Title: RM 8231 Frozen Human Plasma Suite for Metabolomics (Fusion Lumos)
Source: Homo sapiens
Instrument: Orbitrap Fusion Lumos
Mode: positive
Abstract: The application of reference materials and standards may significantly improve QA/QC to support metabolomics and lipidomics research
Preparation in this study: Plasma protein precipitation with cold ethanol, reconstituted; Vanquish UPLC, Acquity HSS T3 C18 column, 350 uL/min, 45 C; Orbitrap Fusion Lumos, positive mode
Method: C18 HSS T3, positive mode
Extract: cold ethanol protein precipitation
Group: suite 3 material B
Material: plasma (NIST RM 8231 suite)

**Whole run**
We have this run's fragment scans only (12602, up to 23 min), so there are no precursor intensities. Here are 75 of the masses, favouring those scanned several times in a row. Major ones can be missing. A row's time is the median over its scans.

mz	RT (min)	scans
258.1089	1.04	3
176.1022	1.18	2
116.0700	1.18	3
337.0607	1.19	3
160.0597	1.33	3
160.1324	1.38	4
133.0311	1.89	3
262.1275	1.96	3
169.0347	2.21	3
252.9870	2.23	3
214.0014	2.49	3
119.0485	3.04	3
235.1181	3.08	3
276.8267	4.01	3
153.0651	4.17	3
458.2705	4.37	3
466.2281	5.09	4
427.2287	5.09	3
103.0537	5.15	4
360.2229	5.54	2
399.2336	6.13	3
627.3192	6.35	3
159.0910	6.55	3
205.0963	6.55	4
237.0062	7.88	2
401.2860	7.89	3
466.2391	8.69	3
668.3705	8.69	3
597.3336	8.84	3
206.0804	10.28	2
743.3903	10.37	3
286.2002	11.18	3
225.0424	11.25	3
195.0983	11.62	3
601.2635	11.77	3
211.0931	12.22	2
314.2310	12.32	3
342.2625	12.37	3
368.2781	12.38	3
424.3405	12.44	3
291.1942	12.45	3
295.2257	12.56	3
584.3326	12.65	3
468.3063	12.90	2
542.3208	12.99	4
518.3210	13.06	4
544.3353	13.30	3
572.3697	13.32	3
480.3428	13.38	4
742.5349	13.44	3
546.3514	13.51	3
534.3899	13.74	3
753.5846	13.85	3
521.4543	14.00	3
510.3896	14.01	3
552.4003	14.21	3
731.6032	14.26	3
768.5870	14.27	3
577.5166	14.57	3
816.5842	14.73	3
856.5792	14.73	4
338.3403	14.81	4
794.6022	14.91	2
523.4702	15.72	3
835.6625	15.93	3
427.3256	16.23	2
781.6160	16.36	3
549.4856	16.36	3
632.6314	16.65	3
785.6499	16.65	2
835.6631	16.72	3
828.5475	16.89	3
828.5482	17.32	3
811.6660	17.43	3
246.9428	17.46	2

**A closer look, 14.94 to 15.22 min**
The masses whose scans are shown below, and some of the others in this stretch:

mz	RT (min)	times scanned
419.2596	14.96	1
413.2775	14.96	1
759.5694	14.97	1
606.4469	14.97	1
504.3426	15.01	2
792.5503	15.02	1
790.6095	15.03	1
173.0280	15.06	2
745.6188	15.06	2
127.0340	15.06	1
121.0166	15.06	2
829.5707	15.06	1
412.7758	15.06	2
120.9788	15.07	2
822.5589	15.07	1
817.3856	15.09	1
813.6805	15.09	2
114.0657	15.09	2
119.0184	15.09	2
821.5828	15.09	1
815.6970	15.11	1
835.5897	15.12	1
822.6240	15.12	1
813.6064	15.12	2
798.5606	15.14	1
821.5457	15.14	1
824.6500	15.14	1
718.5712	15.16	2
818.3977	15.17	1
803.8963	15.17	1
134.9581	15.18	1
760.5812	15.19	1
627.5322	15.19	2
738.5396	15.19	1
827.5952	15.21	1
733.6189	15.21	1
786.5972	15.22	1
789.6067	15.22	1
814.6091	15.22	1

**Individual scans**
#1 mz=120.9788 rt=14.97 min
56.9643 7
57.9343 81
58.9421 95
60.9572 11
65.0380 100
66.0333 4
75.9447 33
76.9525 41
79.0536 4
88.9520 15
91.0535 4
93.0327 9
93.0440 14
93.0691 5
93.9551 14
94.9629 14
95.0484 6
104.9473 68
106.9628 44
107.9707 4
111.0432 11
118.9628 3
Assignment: Likely inorganic or metal-containing ion.

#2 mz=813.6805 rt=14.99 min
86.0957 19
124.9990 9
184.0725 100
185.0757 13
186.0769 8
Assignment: Assigned ions: 184.0725 C5H15NO4P+, 124.9990 C2H6O4P+, 86.0957 C5H12N+. SM 42:2;O2, C47H93N2O6P, [M+H]+; sphingomyelin by its class-specific fragments. Sum composition; the individual chains are not resolved.

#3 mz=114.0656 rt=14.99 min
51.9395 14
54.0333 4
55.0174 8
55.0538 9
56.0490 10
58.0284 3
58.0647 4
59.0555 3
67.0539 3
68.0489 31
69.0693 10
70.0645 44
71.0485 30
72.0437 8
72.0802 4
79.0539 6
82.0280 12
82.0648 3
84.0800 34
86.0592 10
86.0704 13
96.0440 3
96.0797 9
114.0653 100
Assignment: Fragments: 86.0704 C3H8N3+, 56.0490 C3H6N+. Ion C4H8N3O+, likely [M+H]+ of C4H7N3O; structure open.

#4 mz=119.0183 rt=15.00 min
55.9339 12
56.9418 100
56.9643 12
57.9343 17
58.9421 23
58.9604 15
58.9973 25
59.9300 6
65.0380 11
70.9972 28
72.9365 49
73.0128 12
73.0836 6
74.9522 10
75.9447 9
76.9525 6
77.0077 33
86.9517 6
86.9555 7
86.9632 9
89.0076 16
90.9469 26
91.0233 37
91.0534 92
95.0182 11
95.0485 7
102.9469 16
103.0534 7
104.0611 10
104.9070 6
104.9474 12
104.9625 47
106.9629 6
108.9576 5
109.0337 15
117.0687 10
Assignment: Likely inorganic or metal-containing ion. A better scan would help confirm this.

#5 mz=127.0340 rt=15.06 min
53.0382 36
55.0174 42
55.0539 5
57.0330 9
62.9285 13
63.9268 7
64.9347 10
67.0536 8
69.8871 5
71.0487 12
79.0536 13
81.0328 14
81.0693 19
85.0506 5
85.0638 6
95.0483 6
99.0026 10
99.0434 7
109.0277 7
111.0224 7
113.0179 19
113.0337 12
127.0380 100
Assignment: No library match. No confident formula. Neutral losses: C2H4 to 99.0026. Low-mass fragments fit 53.0382 C4H5+.

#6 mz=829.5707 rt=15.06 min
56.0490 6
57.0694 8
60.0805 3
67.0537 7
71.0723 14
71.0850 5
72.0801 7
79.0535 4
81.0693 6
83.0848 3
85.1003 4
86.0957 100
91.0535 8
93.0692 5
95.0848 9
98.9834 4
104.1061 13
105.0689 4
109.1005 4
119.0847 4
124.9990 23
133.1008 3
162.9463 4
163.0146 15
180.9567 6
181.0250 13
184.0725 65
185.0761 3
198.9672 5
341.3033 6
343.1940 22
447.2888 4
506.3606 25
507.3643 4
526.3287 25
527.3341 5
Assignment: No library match. No confident formula. Low-mass fragments fit 104.1061 C5H14NO+, 95.0848 C7H11+, 91.0535 C7H7+, 86.0957 C5H12N+, 57.0694 C4H9+.

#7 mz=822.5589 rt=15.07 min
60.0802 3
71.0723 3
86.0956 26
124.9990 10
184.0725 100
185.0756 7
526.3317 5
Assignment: Assigned ions: 184.0725 C5H15NO4P+, 124.9990 C2H6O4P+, 86.0956 C5H12N+. Ion C46H81NO9P+, likely [M+H]+ of C46H80NO9P; structure open. Likely class: Glycerophospholipids.

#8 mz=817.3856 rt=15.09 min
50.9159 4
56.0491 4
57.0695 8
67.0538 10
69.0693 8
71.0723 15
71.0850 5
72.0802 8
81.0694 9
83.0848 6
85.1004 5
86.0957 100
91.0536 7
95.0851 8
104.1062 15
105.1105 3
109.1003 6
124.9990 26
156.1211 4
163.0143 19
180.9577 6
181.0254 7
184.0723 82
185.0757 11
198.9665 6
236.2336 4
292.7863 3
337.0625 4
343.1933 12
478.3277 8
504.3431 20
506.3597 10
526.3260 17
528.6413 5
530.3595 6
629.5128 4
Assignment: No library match. No confident formula. Low-mass fragments fit 104.1062 C5H14NO+, 95.0851 C7H11+, 86.0957 C5H12N+, 81.0694 C6H9+, 67.0538 C5H7+. Possible markers: 104.1062 (choline).

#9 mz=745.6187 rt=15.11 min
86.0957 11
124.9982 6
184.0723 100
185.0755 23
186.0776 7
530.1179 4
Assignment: Peaks explained: 184.0723 C5H15NO4P+, 86.0957 C5H12N+. Fragments are those of a sphingomyelin. Mass fits SM 37:1;O2, C42H85N2O6P, as [M+H]+.

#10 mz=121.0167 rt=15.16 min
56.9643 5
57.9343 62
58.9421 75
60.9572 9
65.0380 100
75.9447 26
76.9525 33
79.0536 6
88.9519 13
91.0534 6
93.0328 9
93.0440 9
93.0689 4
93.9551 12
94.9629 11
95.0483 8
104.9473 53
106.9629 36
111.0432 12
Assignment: Likely inorganic or metal-containing ion.

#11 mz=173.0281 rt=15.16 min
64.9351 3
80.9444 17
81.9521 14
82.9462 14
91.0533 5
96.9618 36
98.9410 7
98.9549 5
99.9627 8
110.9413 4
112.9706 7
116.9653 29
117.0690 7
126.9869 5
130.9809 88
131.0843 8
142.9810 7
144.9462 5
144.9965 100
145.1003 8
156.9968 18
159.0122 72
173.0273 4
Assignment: Likely inorganic or metal-containing ion. A better scan would help confirm this.

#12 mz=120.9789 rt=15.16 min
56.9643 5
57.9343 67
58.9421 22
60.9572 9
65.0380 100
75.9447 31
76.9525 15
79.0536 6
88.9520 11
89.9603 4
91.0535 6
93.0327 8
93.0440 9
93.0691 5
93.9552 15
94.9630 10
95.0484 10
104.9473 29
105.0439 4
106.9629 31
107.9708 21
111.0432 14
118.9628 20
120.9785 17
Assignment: Likely inorganic or metal-containing ion.

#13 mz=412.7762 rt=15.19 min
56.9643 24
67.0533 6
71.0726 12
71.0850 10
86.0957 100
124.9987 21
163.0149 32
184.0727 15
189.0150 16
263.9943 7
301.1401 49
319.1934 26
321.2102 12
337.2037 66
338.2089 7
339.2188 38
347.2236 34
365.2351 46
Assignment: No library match. No confident formula. Low-mass fragments fit 86.0957 C5H12N+, 71.0850 C5H11+, 67.0533 C5H7+.

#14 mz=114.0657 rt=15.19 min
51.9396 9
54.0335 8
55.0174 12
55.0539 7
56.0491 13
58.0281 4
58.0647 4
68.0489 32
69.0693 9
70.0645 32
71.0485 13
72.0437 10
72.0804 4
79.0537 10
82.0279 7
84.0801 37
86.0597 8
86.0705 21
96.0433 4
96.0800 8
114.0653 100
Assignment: Assigned ions: 86.0705 C3H8N3+, 72.0437 C3H6NO+, 58.0647 C3H8N+, 56.0491 C3H6N+, 55.0174 C3H3O+, 54.0335 C3H4N+. Ion C4H8N3O+, likely [M+H]+ of C4H7N3O; structure open.

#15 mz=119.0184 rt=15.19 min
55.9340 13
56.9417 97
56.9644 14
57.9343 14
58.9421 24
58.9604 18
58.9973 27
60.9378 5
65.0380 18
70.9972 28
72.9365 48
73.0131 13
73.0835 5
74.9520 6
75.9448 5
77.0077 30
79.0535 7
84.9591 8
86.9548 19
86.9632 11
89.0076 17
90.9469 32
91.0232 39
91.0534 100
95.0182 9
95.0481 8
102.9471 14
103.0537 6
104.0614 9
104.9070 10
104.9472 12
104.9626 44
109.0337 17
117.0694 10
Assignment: Likely inorganic or metal-containing ion. A better scan would help confirm this.

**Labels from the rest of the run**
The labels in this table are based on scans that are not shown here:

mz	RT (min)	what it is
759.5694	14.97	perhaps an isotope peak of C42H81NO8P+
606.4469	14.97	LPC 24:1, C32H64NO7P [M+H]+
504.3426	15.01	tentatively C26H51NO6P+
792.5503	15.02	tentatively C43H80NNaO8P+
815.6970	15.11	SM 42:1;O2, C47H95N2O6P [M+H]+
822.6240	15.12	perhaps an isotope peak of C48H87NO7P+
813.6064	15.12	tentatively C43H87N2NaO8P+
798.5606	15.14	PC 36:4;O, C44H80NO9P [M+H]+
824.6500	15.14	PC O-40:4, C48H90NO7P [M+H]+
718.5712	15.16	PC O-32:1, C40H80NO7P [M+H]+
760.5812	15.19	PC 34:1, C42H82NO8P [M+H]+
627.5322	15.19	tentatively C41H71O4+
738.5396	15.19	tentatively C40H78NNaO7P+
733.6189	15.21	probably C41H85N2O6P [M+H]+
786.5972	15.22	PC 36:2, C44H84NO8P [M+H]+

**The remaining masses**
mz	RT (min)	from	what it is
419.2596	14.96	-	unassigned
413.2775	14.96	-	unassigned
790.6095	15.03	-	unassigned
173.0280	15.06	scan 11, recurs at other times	probably an inorganic or metal-containing ion (perhaps background, or a peak's tail)
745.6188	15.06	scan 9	SM 37:1;O2, C42H85N2O6P [M+H]+
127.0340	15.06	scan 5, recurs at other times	unassigned (perhaps background, or a peak's tail)
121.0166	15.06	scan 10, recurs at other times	probably an inorganic or metal-containing ion (perhaps background, or a peak's tail)
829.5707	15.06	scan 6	unassigned
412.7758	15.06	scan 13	unassigned
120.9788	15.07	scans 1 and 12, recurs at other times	probably an inorganic or metal-containing ion (perhaps background, or a peak's tail)
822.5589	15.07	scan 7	probably C46H80NO9P [M+H]+
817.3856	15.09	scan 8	unassigned
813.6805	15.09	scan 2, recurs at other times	SM 42:2;O2, C47H93N2O6P [M+H]+ (perhaps background, or a peak's tail)
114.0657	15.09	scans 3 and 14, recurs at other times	probably C4H7N3O [M+H]+ (perhaps background, or a peak's tail)
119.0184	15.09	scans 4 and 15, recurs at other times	probably an inorganic or metal-containing ion (perhaps background, or a peak's tail)
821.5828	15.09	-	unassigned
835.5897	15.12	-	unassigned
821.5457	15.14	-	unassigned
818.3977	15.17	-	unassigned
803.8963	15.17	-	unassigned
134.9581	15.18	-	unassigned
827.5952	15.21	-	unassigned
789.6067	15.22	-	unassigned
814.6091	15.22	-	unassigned